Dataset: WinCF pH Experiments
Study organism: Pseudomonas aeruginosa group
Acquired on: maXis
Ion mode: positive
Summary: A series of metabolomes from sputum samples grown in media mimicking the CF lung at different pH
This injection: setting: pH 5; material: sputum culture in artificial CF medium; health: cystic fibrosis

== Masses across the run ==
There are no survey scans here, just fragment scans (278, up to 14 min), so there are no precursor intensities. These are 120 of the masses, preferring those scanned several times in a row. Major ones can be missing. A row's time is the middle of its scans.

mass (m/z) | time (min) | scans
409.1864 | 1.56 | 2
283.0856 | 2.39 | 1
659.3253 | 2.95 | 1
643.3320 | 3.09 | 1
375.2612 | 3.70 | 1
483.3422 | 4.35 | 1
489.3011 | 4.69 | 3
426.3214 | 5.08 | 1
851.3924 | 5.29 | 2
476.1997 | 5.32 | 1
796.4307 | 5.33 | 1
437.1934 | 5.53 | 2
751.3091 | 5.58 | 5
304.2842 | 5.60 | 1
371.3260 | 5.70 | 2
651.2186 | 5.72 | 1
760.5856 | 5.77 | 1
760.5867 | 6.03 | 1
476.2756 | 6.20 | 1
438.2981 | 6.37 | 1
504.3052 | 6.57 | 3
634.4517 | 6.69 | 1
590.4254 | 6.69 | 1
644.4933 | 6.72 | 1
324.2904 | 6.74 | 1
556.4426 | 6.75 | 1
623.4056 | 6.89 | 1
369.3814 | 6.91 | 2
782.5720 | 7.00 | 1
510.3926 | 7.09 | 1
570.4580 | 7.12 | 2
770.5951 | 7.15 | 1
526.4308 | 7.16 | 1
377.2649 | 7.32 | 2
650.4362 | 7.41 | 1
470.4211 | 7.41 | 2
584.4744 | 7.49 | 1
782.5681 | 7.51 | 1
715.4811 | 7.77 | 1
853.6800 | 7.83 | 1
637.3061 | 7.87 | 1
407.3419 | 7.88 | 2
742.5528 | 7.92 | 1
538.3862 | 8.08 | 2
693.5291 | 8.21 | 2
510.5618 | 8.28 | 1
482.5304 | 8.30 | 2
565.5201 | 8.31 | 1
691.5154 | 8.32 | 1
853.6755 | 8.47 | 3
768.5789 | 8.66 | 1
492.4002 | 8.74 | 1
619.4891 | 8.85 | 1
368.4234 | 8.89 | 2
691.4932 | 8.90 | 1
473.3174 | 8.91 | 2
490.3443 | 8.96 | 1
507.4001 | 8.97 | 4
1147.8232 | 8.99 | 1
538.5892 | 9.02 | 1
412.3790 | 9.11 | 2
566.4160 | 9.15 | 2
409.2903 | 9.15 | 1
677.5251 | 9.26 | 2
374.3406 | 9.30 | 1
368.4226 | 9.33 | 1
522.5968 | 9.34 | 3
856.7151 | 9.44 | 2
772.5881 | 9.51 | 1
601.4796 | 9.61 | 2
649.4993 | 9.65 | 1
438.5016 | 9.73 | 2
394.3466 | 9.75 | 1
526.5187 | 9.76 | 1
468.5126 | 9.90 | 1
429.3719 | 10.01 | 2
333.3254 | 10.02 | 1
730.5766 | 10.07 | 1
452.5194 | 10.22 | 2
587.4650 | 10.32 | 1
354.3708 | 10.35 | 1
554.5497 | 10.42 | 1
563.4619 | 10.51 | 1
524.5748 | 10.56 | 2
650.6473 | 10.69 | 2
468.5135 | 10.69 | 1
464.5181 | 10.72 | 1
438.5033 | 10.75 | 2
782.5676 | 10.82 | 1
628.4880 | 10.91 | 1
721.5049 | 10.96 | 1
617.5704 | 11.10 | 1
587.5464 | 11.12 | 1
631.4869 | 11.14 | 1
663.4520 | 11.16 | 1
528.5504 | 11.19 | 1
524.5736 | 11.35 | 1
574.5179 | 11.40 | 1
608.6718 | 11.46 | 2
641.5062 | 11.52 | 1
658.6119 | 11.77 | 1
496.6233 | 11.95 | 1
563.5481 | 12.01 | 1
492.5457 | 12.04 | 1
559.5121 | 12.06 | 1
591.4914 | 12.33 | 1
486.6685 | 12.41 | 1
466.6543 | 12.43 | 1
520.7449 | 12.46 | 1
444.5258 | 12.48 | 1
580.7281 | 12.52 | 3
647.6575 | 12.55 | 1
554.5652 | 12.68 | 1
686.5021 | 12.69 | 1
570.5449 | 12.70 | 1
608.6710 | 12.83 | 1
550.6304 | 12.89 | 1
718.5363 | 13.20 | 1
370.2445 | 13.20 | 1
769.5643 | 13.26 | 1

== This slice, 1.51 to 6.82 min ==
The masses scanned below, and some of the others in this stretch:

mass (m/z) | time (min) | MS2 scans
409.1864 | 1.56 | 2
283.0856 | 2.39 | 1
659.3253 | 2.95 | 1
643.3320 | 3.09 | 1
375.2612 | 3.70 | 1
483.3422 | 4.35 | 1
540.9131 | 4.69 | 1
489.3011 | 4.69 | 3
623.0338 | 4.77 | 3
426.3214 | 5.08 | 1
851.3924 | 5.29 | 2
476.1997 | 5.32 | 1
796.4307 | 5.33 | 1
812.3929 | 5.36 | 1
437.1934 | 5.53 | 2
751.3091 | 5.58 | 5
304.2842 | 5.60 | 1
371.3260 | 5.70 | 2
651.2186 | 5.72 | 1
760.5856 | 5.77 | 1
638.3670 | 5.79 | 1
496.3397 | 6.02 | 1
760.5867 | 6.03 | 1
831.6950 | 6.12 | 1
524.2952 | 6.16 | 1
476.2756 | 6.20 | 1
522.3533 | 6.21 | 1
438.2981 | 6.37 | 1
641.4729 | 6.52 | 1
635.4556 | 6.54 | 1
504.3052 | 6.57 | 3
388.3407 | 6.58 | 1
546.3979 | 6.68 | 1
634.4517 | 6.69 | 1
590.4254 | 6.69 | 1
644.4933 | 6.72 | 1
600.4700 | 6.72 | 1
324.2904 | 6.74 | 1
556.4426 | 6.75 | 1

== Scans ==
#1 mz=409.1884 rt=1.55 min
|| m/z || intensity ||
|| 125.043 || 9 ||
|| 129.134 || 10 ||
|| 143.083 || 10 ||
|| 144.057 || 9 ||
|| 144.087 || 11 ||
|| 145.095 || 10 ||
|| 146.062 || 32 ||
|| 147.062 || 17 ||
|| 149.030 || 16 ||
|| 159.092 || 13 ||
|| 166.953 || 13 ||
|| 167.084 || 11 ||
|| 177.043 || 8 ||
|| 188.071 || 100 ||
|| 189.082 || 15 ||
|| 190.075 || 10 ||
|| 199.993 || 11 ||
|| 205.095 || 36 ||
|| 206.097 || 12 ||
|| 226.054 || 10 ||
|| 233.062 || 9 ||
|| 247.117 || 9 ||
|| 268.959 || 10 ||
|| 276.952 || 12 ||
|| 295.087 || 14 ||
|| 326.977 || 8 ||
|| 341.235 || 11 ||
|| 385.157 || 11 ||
Likely formula C22H24N4O4 ([M+H]+, ion C22H25N4O4+).

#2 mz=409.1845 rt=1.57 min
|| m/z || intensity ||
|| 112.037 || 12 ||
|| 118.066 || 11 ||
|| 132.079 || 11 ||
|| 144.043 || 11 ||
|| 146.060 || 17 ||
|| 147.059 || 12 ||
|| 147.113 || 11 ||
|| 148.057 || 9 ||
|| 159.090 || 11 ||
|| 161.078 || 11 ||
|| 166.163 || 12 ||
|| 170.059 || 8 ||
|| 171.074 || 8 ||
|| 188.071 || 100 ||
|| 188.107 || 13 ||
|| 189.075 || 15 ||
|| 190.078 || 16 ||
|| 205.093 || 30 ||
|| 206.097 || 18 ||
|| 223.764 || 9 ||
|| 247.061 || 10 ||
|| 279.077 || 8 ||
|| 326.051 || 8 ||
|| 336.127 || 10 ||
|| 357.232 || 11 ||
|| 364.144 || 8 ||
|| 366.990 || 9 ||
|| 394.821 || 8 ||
Likely formula C22H24N4O4 ([M+H]+, ion C22H25N4O4+). This scan alone may not settle the call. Estimated probability 0.83.
Peak assignments:
- m/z 118.066 C8H8N+
- m/z 144.043 C7H4N4+•
- m/z 146.060 C9H8NO+
- m/z 147.113 C6H15N2O2+
- m/z 170.059 C11H8NO+
- m/z 188.071 C11H10NO2+
- m/z 188.107 C12H14NO+
- m/z 190.078 C15H10+•
- m/z 205.093 C6H13N4O4+
- m/z 206.097 C15H12N+
- m/z 279.077 C16H11N2O3+ loss of C6H14N2O

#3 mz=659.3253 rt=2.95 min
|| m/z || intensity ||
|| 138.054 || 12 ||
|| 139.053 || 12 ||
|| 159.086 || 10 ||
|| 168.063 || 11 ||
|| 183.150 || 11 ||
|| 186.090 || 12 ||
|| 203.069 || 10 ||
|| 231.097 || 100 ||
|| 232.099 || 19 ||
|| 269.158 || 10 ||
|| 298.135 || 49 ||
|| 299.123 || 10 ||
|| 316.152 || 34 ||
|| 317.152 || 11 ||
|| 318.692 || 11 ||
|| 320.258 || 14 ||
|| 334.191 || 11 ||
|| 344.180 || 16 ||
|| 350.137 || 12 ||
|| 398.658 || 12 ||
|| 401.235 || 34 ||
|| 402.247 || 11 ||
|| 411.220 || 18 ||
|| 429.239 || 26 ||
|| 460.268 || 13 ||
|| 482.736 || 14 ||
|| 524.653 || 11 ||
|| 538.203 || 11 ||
Ion formula probably C28H47N6O12+. Estimated probability 0.59.
Peak assignments:
- m/z 138.054 C7H8NO2+
- m/z 139.053 C11H7+
- m/z 183.150 C10H19N2O+
- m/z 203.069 C12H11O3+
- m/z 299.123 C13H19N2O6+
- m/z 320.258 C20H34NO2+
- m/z 334.191 C21H24N3O+
- m/z 429.239 C24H33N2O5+

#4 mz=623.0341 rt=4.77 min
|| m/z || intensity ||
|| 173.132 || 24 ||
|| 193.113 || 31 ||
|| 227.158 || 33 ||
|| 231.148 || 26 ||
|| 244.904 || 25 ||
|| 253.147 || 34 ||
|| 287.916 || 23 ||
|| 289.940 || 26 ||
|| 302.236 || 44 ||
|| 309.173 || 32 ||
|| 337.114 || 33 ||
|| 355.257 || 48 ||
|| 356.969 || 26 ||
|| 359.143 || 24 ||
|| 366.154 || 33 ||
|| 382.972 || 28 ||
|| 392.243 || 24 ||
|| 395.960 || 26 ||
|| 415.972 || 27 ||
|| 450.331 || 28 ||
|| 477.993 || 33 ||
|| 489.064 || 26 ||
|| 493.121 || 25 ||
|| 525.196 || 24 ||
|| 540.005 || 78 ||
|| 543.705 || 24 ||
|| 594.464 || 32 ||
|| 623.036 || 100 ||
Fragments with one fitting formula: 173.132 C13H17+.

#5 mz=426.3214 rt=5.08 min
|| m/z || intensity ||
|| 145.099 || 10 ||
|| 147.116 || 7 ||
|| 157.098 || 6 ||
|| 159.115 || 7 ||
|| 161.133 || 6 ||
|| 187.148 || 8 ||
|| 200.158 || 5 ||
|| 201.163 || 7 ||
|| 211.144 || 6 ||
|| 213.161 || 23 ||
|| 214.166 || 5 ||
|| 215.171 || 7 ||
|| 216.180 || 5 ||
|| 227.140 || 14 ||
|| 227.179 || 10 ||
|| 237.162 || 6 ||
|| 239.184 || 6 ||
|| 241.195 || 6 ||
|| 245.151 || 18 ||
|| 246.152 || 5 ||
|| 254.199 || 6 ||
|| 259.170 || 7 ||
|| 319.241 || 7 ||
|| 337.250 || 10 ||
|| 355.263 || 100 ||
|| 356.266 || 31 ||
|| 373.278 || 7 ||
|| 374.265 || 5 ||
[M+NH4]+ of C24H40O5; probably cholic acid, CC(CCC(=O)O)C1CCC2C3C(O)CC4CC(O)CCC4(C)C3CC(O)C12C or a near isomer. This scan alone may not settle the call. Estimated probability 0.74.
Peak assignments:
- m/z 147.116 C11H15+
- m/z 161.133 C12H17+
- m/z 187.148 C14H19+
- m/z 201.163 C15H21+
- m/z 227.179 C17H23+
- m/z 337.250 C24H33O+
- m/z 355.263 C24H35O2+
Candidates for C24H40O5 [M+NH4]+, with the chance of each:
- 0.26 cholic acid, CC(CCC(=O)O)C1CCC2C3C(O)CC4CC(O)CCC4(C)C3CC(O)C12C
- 0.17 Cygnocholic acid, CC(CCC(=O)O)C1CC(O)C2C3C(O)CC4CC(O)CCC4(C)C3CCC12C
- 0.13 Muricholic acid, CC(CCC(=O)O)C1CCC2C3C(O)C(O)C4CC(O)CCC4(C)C3CCC12C
- 0.05 avicholic acid, CC(CCC(=O)O)C1C(O)CC2C3C(O)CC4CC(O)CCC4(C)C3CCC21C
- 0.04 1beta,3alpha,7alpha-Trihydroxy-5beta-cholan-24-oic Acid, CC(CCC(=O)O)C1CCC2C3C(O)CC4CC(O)CC(O)C4(C)C3CCC12C
- 0.35 not listed

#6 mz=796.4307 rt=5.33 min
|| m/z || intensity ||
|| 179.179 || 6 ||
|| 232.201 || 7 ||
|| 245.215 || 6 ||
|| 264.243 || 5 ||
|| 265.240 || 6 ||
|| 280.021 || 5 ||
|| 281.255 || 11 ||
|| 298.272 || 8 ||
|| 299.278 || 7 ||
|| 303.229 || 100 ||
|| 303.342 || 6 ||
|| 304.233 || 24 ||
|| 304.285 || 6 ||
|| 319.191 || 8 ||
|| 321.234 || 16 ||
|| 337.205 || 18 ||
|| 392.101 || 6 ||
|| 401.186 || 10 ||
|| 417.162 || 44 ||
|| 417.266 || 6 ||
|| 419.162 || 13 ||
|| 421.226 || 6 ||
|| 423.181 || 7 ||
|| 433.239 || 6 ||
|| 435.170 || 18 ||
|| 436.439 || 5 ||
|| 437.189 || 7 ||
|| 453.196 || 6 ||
Ion formula probably C45H58N5O8+. This scan alone may not settle the call. Estimated probability 0.74.
Peak assignments:
- m/z 179.179 C13H23+
- m/z 232.201 C11H26N3O2+
- m/z 264.243 C16H30N3+
- m/z 299.278 C16H35N4O+
- m/z 303.229 C15H31N2O4+
- m/z 304.285 C17H38NO3+
- m/z 321.234 C22H29N2+
- m/z 337.205 C22H27NO2+•
- m/z 401.186 C25H25N2O3+
- m/z 435.170 C28H23N2O3+
- m/z 453.196 C20H29N4O8+

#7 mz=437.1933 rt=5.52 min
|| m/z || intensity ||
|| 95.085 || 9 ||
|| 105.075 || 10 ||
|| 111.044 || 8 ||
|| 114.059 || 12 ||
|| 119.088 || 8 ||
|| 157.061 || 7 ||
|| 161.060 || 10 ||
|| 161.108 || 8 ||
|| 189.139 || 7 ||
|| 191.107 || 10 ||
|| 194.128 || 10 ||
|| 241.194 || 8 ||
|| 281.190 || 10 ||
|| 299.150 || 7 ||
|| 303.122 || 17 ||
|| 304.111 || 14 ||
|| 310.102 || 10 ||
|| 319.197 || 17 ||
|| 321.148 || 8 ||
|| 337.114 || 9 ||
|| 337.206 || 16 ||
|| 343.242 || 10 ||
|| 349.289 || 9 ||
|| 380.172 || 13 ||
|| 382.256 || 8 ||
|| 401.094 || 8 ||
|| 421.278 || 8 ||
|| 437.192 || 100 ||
Ion formula probably C24H30NaO6+. This scan alone may not settle the call.

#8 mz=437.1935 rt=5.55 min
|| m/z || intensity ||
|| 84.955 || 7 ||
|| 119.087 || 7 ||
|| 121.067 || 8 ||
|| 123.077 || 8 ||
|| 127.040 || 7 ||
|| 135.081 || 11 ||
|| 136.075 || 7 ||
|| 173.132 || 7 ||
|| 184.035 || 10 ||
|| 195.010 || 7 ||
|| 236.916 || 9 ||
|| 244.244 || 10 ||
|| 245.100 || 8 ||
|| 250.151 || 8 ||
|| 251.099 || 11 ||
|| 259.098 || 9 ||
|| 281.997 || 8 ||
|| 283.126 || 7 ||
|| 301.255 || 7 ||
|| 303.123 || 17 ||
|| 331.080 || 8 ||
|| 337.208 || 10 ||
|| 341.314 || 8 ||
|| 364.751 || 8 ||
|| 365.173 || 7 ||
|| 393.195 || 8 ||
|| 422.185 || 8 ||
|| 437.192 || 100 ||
Ion formula probably C24H30NaO6+. This scan alone may not settle the call.

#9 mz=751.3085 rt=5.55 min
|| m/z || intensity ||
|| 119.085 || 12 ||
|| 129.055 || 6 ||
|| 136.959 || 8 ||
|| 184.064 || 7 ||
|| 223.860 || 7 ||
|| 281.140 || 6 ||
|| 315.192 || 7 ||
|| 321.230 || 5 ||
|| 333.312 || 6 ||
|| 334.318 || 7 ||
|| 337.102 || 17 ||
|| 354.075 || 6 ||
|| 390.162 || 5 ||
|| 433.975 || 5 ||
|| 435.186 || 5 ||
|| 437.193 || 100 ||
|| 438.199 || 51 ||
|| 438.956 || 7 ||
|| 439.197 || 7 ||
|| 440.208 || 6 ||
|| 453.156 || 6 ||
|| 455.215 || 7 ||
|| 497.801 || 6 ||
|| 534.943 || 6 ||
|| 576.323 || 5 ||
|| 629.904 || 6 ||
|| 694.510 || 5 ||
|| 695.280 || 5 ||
Fragments with one fitting formula: 129.055 C6H9O3+, 119.085 C9H11+.

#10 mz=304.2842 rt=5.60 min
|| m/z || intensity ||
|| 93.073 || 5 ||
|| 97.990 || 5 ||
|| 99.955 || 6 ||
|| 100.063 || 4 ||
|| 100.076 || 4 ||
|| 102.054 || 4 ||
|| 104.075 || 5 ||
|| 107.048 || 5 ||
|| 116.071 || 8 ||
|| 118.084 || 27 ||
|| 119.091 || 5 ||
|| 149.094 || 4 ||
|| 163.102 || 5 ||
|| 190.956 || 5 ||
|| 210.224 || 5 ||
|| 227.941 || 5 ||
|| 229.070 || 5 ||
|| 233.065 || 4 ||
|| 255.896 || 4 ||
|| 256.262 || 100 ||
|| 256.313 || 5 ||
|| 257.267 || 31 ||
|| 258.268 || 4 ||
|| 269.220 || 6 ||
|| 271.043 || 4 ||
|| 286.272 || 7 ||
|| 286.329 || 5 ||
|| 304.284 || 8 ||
Ion formula probably C17H38NO3+. Estimated probability 0.87.
Peak assignments:
- m/z 102.054 C4H8NO2+
- m/z 116.071 C5H10NO2+
- m/z 256.262 C16H34NO+ loss of CH4O2
- m/z 286.272 C17H36NO2+ loss of H2O
- m/z 304.284 C17H38NO3+ precursor

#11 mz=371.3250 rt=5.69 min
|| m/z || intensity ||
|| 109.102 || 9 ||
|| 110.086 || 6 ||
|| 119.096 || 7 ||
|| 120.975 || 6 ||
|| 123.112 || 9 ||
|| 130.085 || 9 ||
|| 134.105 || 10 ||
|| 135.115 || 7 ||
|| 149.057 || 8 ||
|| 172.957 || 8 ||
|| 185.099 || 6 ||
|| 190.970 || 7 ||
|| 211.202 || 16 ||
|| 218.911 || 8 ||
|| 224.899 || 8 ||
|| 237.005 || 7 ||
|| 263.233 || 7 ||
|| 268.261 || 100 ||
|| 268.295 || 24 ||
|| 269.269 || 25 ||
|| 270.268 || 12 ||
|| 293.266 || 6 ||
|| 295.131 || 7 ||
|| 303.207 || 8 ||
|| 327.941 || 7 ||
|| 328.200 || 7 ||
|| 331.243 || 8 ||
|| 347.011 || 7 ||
Ion formula probably C21H43N2O3+. This scan alone may not settle the call.

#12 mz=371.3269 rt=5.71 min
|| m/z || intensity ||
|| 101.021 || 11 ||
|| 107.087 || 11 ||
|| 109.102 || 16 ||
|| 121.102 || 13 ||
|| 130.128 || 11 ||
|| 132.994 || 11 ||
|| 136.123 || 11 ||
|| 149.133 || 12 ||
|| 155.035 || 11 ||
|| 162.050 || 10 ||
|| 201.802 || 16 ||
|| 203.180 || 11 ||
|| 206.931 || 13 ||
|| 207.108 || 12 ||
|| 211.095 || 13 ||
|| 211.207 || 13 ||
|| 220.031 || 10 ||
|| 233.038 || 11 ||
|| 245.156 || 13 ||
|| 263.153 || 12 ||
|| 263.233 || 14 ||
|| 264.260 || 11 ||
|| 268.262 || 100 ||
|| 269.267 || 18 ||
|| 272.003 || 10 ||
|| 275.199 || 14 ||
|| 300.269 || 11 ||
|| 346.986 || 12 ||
Ion formula probably C21H43N2O3+. Much of the strong signal is not assigned to this ion.

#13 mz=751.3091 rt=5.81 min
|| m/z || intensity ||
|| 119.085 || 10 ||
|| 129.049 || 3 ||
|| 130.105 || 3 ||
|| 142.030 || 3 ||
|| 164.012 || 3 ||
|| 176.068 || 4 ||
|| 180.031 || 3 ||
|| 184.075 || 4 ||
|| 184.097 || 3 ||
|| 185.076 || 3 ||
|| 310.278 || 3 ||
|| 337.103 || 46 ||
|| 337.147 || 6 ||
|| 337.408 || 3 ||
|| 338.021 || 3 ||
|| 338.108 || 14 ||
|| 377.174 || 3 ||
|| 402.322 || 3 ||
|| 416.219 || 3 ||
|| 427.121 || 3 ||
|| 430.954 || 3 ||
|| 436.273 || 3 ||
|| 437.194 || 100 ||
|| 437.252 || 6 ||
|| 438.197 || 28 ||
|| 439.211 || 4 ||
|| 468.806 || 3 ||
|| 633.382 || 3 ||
Ranked ion formulas (unconfirmed): C40H51N2O8S2+, score 0.21. Fragments with one fitting formula: 119.085 C9H11+.

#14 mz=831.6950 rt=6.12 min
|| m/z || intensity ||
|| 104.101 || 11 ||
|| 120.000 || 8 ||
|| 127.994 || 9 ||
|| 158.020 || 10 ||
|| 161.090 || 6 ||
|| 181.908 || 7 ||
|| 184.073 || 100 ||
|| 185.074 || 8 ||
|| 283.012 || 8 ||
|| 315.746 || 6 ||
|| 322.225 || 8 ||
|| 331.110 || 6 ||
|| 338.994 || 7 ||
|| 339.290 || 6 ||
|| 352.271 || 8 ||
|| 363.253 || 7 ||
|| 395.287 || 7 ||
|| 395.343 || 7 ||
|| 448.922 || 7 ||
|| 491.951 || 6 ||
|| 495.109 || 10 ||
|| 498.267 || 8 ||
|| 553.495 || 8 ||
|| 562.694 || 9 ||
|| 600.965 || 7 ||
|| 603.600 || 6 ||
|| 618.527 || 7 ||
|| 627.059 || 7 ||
A weak lead: SM 42:0;O4, C47H97N2O8P, [M+H-H2O]+. Estimated probability 0.64.
Peak assignments:
- m/z 184.073 C5H15NO4P+
- m/z 553.495 C33H65N2O4+

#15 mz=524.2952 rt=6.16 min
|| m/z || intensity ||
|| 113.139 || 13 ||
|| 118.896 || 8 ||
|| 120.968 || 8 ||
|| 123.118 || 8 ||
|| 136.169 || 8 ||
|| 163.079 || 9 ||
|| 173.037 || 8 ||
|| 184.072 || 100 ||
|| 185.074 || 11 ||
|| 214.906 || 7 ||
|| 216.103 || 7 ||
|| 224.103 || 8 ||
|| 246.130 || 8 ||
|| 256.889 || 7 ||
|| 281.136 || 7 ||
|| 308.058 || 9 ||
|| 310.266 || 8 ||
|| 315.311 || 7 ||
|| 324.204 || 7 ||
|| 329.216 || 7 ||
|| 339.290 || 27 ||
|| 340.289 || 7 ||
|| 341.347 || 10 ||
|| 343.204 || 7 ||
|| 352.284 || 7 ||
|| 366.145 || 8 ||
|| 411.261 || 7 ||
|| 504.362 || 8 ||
Ion formula probably C24H47NO9P+. This scan alone may not settle the call. Estimated probability 0.83.
Peak assignments:
- m/z 120.968 C2H2O4P+
- m/z 216.103 C13H14NO2+
- m/z 224.103 C8H19NO4P+
- m/z 339.290 C21H39O3+ loss of C3H8NO6P
- m/z 343.204 C18H32O4P+ loss of C6H15NO5
- m/z 352.284 C21H38NO3+ loss of C3H9O6P

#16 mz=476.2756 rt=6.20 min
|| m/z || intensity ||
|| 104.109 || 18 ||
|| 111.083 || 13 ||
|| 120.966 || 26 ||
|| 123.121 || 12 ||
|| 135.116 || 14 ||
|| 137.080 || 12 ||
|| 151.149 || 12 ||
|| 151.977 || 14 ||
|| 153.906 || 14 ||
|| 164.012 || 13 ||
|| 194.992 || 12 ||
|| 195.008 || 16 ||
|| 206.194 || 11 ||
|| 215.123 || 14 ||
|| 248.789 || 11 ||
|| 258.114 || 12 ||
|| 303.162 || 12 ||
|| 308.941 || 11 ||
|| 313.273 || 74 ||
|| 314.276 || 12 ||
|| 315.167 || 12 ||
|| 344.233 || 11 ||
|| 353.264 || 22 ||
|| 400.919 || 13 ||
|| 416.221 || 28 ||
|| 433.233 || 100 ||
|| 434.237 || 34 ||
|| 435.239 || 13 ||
The ion is C21H44NNaO7P+. This scan alone may not settle the call.

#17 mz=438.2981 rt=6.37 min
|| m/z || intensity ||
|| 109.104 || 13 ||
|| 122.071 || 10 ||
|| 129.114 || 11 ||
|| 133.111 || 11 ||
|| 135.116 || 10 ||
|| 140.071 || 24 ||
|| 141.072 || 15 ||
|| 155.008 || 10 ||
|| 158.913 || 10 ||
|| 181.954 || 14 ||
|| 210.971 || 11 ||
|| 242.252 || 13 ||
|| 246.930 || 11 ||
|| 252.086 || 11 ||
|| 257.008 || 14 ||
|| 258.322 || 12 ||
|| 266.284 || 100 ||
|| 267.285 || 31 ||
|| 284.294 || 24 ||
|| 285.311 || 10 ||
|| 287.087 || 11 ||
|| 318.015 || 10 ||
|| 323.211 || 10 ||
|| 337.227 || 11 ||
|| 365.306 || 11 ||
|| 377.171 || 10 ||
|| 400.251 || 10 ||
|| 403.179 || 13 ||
Ion formula probably C21H45NO6P+.

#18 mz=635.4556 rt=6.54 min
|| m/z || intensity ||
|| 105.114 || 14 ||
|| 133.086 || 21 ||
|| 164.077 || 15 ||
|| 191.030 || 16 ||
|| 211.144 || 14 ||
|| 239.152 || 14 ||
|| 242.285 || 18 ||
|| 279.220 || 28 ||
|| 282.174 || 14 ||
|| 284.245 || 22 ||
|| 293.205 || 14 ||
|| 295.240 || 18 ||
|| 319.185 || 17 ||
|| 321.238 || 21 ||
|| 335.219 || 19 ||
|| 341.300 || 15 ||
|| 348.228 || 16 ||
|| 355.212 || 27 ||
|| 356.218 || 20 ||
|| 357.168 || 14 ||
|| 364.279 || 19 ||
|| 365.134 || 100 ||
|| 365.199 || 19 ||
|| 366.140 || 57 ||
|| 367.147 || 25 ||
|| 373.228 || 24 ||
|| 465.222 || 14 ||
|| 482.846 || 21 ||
Fragments with one fitting formula: 133.086 C6H13O3+, 105.114 C3H13N4+.

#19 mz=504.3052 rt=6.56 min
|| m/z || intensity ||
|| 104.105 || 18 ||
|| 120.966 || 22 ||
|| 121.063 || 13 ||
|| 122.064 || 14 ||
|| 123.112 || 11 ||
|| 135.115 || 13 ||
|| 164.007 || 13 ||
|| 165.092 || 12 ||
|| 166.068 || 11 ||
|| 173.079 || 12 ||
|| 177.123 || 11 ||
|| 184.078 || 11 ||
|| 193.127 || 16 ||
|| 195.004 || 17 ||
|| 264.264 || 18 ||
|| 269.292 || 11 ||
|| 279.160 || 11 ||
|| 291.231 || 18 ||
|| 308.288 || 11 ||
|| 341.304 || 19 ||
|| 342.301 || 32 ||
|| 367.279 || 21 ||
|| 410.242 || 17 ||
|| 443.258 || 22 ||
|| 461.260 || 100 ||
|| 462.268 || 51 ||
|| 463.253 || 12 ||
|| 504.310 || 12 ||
Ion formula probably C23H48NNaO7P+. This scan alone may not settle the call.

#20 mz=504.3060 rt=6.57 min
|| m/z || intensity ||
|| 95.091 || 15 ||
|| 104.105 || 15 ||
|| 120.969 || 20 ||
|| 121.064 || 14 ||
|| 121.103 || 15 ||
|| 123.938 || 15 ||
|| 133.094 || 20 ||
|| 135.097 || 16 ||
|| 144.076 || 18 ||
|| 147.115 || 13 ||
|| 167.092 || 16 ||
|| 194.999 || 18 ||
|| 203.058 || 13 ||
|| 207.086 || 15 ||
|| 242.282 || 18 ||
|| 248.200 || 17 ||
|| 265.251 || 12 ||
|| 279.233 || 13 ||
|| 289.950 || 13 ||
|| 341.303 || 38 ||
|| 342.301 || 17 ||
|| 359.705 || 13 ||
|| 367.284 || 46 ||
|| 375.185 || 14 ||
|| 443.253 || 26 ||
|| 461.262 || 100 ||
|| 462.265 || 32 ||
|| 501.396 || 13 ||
Likely formula C23H48NO7P ([M+Na]+, ion C23H48NNaO7P+). Estimated probability 0.70. Likely class: Glycerophospholipids.
Peak assignments:
- m/z 120.969 C2H2O4P+
- m/z 121.064 C8H9O+
- m/z 242.282 C16H36N+
- m/z 248.200 C16H26NO+
- m/z 279.233 C18H31O2+
- m/z 341.303 C21H41O3+ loss of C2H7NNaO4P
- m/z 342.301 C20H40NO3+ loss of C3H8NaO4P
- m/z 443.253 C21H41NaO6P+ loss of C2H7NO
- m/z 461.262 C21H43NaO7P+ loss of C2H5N

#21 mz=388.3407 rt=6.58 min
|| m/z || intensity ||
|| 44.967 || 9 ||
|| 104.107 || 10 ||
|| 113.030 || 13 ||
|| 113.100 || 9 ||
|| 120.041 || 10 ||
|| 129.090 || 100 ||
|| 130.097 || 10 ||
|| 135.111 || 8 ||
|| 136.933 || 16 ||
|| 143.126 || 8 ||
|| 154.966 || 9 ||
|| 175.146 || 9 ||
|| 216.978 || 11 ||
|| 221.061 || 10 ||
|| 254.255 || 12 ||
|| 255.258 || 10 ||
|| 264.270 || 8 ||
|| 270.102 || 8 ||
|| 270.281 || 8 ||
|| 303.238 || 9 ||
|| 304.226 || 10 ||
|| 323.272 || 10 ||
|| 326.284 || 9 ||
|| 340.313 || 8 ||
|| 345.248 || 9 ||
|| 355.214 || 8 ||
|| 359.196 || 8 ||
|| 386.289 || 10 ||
Ion formula probably C22H46NO4+. This scan alone may not settle the call. Estimated probability 0.76.
Peak assignments:
- m/z 104.107 C5H14NO+
- m/z 129.090 C7H13O2+

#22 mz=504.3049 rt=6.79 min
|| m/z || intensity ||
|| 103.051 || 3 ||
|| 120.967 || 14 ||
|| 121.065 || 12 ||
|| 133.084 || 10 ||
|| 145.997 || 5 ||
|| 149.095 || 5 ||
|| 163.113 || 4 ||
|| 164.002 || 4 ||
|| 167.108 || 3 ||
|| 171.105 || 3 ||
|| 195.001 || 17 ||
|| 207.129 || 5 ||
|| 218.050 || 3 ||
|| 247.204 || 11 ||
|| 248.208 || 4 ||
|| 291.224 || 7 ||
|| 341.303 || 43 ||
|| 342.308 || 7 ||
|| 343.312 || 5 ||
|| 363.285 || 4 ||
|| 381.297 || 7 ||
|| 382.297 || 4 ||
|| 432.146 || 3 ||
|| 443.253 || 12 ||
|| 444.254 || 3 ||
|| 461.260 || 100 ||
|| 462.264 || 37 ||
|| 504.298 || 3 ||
Likely the lipid LPE 18:0 (C23H48NO7P, [M+Na]+). Estimated probability 0.88.
Peak assignments:
- m/z 121.065 C8H9O+
- m/z 145.997 C2H6NNaO3P+
- m/z 341.303 C21H41O3+ loss of C2H7NNaO4P
- m/z 363.285 C21H40NaO3+ loss of C2H8NO4P
- m/z 381.297 C21H42NaO4+ loss of C2H6NO3P
- m/z 443.253 C21H41NaO6P+ loss of C2H7NO
- m/z 461.260 C21H43NaO7P+ loss of C2H5N

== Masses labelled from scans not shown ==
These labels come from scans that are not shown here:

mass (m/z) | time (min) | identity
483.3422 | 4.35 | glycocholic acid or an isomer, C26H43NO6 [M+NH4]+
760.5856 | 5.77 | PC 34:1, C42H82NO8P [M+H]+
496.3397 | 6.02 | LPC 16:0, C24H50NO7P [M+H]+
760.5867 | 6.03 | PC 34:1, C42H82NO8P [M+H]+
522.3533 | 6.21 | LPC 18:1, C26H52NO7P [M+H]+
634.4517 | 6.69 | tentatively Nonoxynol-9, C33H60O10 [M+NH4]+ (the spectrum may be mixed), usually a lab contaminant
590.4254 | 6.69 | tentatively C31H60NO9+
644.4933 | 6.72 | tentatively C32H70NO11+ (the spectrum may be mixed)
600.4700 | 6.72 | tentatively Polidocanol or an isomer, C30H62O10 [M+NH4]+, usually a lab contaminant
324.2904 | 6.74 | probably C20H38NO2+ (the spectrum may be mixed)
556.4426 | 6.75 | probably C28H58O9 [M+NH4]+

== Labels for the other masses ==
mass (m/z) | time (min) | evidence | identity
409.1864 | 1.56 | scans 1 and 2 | probably C22H24N4O4 [M+H]+
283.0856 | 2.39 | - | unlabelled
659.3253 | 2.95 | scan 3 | tentatively C28H47N6O12+
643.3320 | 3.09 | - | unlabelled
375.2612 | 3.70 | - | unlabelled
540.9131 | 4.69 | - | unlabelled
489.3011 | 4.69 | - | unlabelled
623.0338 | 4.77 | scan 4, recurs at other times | unlabelled (perhaps background, or a peak's tail)
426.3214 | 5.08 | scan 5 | likely cholic acid or an isomer, C24H40O5 [M+NH4]+
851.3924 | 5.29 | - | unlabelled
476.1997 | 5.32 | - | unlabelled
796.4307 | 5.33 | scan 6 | tentatively C45H58N5O8+
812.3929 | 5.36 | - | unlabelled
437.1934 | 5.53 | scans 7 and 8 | tentatively C24H30NaO6+
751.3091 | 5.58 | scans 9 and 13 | unlabelled
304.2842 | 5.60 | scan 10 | tentatively C17H38NO3+
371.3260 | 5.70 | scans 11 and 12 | tentatively C21H43N2O3+
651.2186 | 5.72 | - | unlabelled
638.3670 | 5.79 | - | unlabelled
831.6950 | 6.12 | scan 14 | tentatively SM 42:0;O4, C47H97N2O8P [M+H-H2O]+
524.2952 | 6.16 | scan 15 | tentatively C24H47NO9P+
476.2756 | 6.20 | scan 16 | probably C21H44NNaO7P+
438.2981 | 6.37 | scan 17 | tentatively C21H45NO6P+
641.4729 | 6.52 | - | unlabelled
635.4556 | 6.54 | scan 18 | unlabelled
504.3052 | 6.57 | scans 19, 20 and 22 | likely LPE 18:0, C23H48NO7P [M+Na]+
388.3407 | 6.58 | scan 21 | tentatively C22H46NO4+
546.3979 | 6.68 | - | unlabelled